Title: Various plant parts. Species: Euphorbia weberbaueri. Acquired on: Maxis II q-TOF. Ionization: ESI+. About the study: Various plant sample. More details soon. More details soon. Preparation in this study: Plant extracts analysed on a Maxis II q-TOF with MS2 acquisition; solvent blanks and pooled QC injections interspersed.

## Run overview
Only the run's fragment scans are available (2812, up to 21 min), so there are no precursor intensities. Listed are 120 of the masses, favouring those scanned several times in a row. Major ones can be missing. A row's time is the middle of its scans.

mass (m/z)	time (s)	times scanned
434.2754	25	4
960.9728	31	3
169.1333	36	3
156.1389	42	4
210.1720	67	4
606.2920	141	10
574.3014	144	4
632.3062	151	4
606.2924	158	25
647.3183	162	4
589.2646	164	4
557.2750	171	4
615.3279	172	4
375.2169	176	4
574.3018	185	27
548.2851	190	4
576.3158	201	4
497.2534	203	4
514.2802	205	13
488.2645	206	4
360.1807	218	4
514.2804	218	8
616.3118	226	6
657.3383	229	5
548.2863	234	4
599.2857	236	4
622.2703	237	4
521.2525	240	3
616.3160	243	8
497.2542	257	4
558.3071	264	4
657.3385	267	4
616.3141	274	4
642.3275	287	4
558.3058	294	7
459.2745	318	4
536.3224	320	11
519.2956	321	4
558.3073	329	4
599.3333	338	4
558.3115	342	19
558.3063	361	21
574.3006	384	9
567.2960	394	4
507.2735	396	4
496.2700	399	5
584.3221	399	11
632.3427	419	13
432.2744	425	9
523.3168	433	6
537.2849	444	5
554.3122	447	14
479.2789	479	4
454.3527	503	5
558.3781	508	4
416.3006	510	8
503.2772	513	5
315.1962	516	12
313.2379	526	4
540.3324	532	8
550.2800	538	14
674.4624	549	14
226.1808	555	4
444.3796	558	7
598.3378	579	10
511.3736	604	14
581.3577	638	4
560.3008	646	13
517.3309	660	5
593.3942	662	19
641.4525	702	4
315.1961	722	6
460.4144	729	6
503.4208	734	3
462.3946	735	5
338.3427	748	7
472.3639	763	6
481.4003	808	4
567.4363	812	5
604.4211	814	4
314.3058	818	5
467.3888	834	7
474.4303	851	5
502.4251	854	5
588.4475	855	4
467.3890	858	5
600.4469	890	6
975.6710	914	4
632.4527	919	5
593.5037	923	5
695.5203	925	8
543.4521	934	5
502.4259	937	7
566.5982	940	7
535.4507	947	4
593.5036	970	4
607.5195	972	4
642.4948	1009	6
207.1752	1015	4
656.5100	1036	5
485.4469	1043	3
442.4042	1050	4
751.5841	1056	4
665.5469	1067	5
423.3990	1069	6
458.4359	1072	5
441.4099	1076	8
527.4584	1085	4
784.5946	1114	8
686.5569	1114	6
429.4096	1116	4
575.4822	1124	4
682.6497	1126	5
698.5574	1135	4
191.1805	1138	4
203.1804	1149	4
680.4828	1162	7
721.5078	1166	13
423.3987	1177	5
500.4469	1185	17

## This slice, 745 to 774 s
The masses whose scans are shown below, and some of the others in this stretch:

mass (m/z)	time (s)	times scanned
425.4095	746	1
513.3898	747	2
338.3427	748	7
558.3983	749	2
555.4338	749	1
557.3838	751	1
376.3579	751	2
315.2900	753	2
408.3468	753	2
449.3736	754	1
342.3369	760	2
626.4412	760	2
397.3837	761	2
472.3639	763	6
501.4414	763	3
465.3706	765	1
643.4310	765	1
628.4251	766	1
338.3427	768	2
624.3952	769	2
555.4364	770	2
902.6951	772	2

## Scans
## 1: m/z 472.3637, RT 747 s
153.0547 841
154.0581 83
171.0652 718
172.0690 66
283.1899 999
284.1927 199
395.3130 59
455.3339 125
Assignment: Ion formula probably C26H50NO6+. This scan alone may not settle the call.
Peak formulas, by exact mass:
  m/z 455.3339 C26H47O6+
  m/z 395.3130 C24H43O4+
  m/z 283.1899 C16H27O4+
  m/z 171.0652 C8H11O4+
  m/z 153.0547 C8H9O3+

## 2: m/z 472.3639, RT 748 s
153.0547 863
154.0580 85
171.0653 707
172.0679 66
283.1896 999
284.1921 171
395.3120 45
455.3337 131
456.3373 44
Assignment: Ion formula probably C26H50NO6+. This scan alone may not settle the call.
Peak formulas, by exact mass:
  m/z 455.3337 C26H47O6+
  m/z 395.3120 C24H43O4+
  m/z 283.1896 C16H27O4+
  m/z 171.0653 C8H11O4+
  m/z 153.0547 C8H9O3+

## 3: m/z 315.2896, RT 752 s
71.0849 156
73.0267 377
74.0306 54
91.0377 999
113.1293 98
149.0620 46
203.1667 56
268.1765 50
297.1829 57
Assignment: C19H39O3+; most likely C19H38O3 as [M+H]+. No structure assigned. Class: Fatty Acyls.
Peak formulas, by exact mass:
  m/z 91.0377 C3H7O3+
  m/z 73.0267 C3H5O2+
  m/z 71.0849 C5H11+
Structure candidates for C19H38O3 [M+H]+, most likely first:
  10% 2-ethylhexyl 3-(2-ethylhexoxy)propanoate, CCCCC(CC)COCCC(=O)OCC(CC)CCCC
  90% not listed

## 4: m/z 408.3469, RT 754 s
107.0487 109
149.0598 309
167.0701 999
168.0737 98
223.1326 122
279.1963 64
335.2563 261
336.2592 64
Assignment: Ion formula C25H46NO3+; adduct and structure open.
Peak formulas, by exact mass:
  m/z 335.2563 C21H35O3+
  m/z 279.1963 C17H27O3+
  m/z 223.1326 C13H19O3+
  m/z 167.0701 C9H11O3+
  m/z 149.0598 C9H9O2+
  m/z 107.0487 C7H7O+

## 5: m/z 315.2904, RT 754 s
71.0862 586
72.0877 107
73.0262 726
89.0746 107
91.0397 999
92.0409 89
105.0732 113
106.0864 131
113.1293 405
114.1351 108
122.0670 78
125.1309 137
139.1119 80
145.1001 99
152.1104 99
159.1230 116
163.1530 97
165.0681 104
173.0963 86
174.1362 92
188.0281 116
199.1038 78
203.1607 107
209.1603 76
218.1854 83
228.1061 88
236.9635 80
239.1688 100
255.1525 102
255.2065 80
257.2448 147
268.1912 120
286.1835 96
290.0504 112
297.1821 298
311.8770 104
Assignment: Ion formula probably C19H39O3+.

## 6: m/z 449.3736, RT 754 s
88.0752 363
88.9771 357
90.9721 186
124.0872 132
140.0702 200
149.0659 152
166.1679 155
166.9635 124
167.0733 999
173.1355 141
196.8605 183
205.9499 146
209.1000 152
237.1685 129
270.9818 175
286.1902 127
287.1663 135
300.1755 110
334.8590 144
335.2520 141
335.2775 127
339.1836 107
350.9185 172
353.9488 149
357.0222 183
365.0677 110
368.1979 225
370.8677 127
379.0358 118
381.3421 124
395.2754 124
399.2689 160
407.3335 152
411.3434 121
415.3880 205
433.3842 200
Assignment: Ion formula C27H49N2O3+; adduct and structure open. Another ion of the same compound would help confirm this. Some main peaks are unassigned, so the spectrum may be mixed.

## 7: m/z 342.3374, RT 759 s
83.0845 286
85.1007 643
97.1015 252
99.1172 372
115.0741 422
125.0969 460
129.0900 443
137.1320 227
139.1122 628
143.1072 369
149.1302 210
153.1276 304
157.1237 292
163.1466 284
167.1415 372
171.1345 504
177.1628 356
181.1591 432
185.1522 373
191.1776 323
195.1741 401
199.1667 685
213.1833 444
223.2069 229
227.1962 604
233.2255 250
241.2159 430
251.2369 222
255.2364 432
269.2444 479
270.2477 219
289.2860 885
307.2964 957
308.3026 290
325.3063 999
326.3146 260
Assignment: Ion formula C21H44NO2+; adduct and structure open.
Peak formulas, by exact mass:
  m/z 325.3063 C21H41O2+
  m/z 307.2964 C21H39O+
  m/z 289.2860 C21H37+
  m/z 269.2444 C17H33O2+
  m/z 241.2159 C15H29O2+
  m/z 213.1833 C13H25O2+
  m/z 199.1667 C12H23O2+
  m/z 185.1522 C11H21O2+
  m/z 181.1591 C12H21O+
  m/z 177.1628 C13H21+
  m/z 167.1415 C11H19O+
  m/z 163.1466 C12H19+
  m/z 157.1237 C9H17O2+
  m/z 153.1276 C10H17O+
  m/z 143.1072 C8H15O2+
  m/z 139.1122 C9H15O+
  m/z 137.1320 C10H17+
  m/z 129.0900 C7H13O2+
  m/z 125.0969 C8H13O+
  m/z 115.0741 C6H11O2+
  m/z 99.1172 C7H15+
  m/z 97.1015 C7H13+
  m/z 85.1007 C6H13+
  m/z 83.0845 C6H11+
Structure candidates for C21H40O2 [M+NH4]+, most likely first:
  10% 10-[(1R,2S)-2-octylcyclopropyl]decanoic acid, CCCCCCCCC1CC1CCCCCCCCCC(=O)O
  90% not listed

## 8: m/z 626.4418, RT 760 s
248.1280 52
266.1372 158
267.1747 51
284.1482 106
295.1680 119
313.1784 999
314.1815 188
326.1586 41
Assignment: Ion formula probably C38H60NO6+. Another ion of the same compound would help confirm this.
Peak formulas, by exact mass:
  m/z 326.1586 C16H24NO6+
  m/z 313.1784 C20H25O3+
  m/z 295.1680 C20H23O2+
  m/z 284.1482 C14H22NO5+
  m/z 267.1747 C19H23O+
  m/z 266.1372 C14H20NO4+
  m/z 248.1280 C14H18NO3+

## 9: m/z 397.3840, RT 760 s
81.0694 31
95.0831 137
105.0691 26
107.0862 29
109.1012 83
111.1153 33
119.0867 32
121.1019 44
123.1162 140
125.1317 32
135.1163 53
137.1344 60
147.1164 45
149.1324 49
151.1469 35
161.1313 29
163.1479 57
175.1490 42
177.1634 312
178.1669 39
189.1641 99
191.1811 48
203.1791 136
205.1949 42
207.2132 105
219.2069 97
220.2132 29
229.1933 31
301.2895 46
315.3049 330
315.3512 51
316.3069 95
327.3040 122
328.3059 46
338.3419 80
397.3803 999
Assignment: Ion formula C29H49+; adduct and structure open.
Peak formulas, by exact mass:
  m/z 397.3803 C29H49+ precursor
  m/z 327.3040 C24H39+
  m/z 315.3049 C23H39+
  m/z 301.2895 C22H37+
  m/z 229.1933 C17H25+
  m/z 205.1949 C15H25+
  m/z 203.1791 C15H23+
  m/z 191.1811 C14H23+
  m/z 189.1641 C14H21+
  m/z 177.1634 C13H21+
  m/z 175.1490 C13H19+
  m/z 163.1479 C12H19+
  m/z 161.1313 C12H17+
  m/z 151.1469 C11H19+
  m/z 149.1324 C11H17+
  m/z 147.1164 C11H15+
  m/z 135.1163 C10H15+
  m/z 125.1317 C9H17+
  m/z 123.1162 C9H15+
  m/z 121.1019 C9H13+
  m/z 119.0867 C9H11+
  m/z 111.1153 C8H15+
  m/z 109.1012 C8H13+
  m/z 107.0862 C8H11+
  m/z 105.0691 C8H9+
  m/z 81.0694 C6H9+

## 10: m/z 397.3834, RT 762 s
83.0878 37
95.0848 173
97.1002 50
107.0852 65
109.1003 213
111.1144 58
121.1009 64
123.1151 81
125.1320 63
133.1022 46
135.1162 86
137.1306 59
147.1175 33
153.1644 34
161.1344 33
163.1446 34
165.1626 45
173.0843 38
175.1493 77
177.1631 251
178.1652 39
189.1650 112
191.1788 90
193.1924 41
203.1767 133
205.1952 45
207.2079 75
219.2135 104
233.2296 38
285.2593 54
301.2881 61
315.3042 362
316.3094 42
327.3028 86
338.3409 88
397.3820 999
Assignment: Ion formula C29H49+; adduct and structure open.
Peak formulas, by exact mass:
  m/z 397.3820 C29H49+ precursor
  m/z 327.3028 C24H39+
  m/z 315.3042 C23H39+
  m/z 301.2881 C22H37+
  m/z 285.2593 C21H33+
  m/z 207.2079 C15H27+
  m/z 205.1952 C15H25+
  m/z 203.1767 C15H23+
  m/z 193.1924 C14H25+
  m/z 191.1788 C14H23+
  m/z 189.1650 C14H21+
  m/z 177.1631 C13H21+
  m/z 175.1493 C13H19+
  m/z 165.1626 C12H21+
  m/z 153.1644 C11H21+
  m/z 147.1175 C11H15+
  m/z 137.1306 C10H17+
  m/z 135.1162 C10H15+
  m/z 133.1022 C10H13+
  m/z 125.1320 C9H17+
  m/z 123.1151 C9H15+
  m/z 121.1009 C9H13+
  m/z 109.1003 C8H13+
  m/z 107.0852 C8H11+
  m/z 97.1002 C7H13+
  m/z 95.0848 C7H11+

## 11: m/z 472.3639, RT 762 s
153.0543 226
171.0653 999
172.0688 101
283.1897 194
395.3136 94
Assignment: Ion formula probably C26H50NO6+.
Peak formulas, by exact mass:
  m/z 395.3136 C24H43O4+
  m/z 283.1897 C16H27O4+
  m/z 171.0653 C8H11O4+
  m/z 153.0543 C8H9O3+

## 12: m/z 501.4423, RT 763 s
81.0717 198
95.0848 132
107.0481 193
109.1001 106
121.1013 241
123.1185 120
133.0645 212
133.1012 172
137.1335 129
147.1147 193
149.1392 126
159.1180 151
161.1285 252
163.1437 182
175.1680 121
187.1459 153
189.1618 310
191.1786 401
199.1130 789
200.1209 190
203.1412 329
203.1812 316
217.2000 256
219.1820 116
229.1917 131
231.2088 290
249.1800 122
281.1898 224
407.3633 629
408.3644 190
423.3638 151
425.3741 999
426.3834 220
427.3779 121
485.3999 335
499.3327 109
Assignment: Formula candidates: C32H57N2O2+ 0.53. If right, neutral C32H56N2O2, [M+H]+. Under C32H57N2O2+: assigned ions: 425.3741 C30H49O+, 423.3638 C30H47O+, 229.1917 C12H25N2O2+, 203.1812 C15H23+, 203.1412 C14H19O+, 199.1130 C14H15O+, 191.1786 C14H23+, 189.1618 C14H21+, 175.1680 C10H23O2+, 163.1437 C7H19N2O2+, 161.1285 C7H17N2O2+, 159.1180 C12H15+, 147.1147 C11H15+, 137.1335 C10H17+, 133.1012 C10H13+, 133.0645 C9H9O+, 123.1185 C9H15+, 121.1013 C9H13+, 109.1001 C8H13+, 107.0481 C7H7O+, 95.0848 C7H11+. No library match.

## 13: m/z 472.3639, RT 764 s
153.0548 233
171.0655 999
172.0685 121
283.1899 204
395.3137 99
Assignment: Ion formula probably C26H50NO6+.
Peak formulas, by exact mass:
  m/z 395.3137 C24H43O4+
  m/z 283.1899 C16H27O4+
  m/z 171.0655 C8H11O4+
  m/z 153.0548 C8H9O3+

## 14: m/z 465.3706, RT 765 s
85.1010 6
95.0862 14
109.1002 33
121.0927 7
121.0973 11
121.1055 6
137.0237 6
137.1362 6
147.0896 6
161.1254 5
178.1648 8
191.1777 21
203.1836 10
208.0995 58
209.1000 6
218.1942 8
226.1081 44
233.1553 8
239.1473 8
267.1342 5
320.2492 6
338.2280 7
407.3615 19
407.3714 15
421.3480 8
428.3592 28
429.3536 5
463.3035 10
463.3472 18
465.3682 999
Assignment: Ion formula C30H50NaO2+; adduct and structure open. Another ion of the same compound would help confirm this.

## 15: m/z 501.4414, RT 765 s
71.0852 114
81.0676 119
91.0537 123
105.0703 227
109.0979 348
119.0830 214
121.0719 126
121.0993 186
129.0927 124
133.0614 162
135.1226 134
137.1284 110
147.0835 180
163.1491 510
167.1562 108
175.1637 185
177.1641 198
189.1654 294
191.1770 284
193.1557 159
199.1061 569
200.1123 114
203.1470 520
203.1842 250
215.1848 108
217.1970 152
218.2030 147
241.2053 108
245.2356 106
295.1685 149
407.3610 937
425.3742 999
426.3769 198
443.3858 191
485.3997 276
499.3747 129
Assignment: Low-mass fragments fit 163.1491 C12H19+, 129.0927 C7H13O2+, 71.0852 C5H11+. No formula scored well. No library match.

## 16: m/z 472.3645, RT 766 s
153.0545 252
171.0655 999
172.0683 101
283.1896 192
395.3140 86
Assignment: Ion formula probably C26H50NO6+.
Peak formulas, by exact mass:
  m/z 395.3140 C24H43O4+
  m/z 283.1896 C16H27O4+
  m/z 171.0655 C8H11O4+
  m/z 153.0545 C8H9O3+

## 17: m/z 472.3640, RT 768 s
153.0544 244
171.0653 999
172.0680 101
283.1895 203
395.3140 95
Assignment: Ion formula probably C26H50NO6+.
Peak formulas, by exact mass:
  m/z 395.3140 C24H43O4+
  m/z 283.1895 C16H27O4+
  m/z 171.0653 C8H11O4+
  m/z 153.0544 C8H9O3+

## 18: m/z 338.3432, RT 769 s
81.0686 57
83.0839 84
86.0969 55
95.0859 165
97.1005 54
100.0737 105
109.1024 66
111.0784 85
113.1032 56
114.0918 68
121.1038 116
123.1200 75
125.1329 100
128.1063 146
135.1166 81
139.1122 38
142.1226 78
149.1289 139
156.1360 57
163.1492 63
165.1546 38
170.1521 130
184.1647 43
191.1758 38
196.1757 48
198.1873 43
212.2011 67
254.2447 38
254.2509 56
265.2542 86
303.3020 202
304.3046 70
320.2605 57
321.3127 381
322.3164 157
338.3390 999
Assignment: [M+H]+ of FA 22:1 amide, C22H43NO.
Peak formulas, by exact mass:
  m/z 338.3390 C22H44NO+ precursor
  m/z 321.3127 C22H41O+
  m/z 303.3020 C22H39+
  m/z 265.2542 C18H33O+
  m/z 254.2447 C16H32NO+
  m/z 212.2011 C13H26NO+
  m/z 170.1521 C10H20NO+
  m/z 163.1492 C12H19+
  m/z 142.1226 C8H16NO+
  m/z 139.1122 C9H15O+
  m/z 135.1166 C10H15+
  m/z 128.1063 C7H14NO+
  m/z 125.1329 C9H17+
  m/z 114.0918 C6H12NO+
  m/z 111.0784 C7H11O+
  m/z 109.1024 C8H13+
  m/z 100.0737 C5H10NO+
  m/z 97.1005 C7H13+
  m/z 95.0859 C7H11+
  m/z 86.0969 C5H12N+
  m/z 83.0839 C6H11+
  m/z 81.0686 C6H9+

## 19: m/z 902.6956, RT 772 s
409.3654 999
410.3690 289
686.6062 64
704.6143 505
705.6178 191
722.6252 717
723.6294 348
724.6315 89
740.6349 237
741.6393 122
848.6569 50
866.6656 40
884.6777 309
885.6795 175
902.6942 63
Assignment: Tentatively the lipid HexCer 44:2;O6 (C50H95NO12, [M+H]+).
Peak formulas, by exact mass:
  m/z 902.6942 C50H96NO12+ precursor
  m/z 884.6777 C50H94NO11+
  m/z 866.6656 C50H92NO10+
  m/z 848.6569 C50H90NO9+
  m/z 741.6393 C48H85O5+
  m/z 740.6349 C44H86NO7+
  m/z 722.6252 C44H84NO6+
  m/z 704.6143 C44H82NO5+
  m/z 409.3654 C26H49O3+

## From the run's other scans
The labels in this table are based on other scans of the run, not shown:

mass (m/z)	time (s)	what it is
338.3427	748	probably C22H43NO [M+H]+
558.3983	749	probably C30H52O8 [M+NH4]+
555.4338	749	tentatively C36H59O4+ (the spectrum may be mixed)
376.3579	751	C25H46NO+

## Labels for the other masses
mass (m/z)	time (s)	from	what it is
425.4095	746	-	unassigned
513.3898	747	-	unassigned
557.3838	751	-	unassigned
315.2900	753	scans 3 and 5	probably C19H38O3 [M+H]+
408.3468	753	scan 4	C25H46NO3+
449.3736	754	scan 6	probably C27H49N2O3+ (the spectrum may be mixed)
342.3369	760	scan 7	C21H44NO2+
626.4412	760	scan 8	tentatively C38H60NO6+
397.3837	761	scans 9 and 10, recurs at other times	C29H49+ (perhaps background, or a peak's tail)
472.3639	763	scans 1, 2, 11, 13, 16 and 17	tentatively C26H50NO6+
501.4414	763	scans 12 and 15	unassigned
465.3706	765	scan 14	probably C30H50NaO2+
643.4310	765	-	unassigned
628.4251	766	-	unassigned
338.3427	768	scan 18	FA 22:1 amide, C22H43NO [M+H]+, usually a lab contaminant
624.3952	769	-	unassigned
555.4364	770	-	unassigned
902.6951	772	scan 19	tentatively HexCer 44:2;O6, C50H95NO12 [M+H]+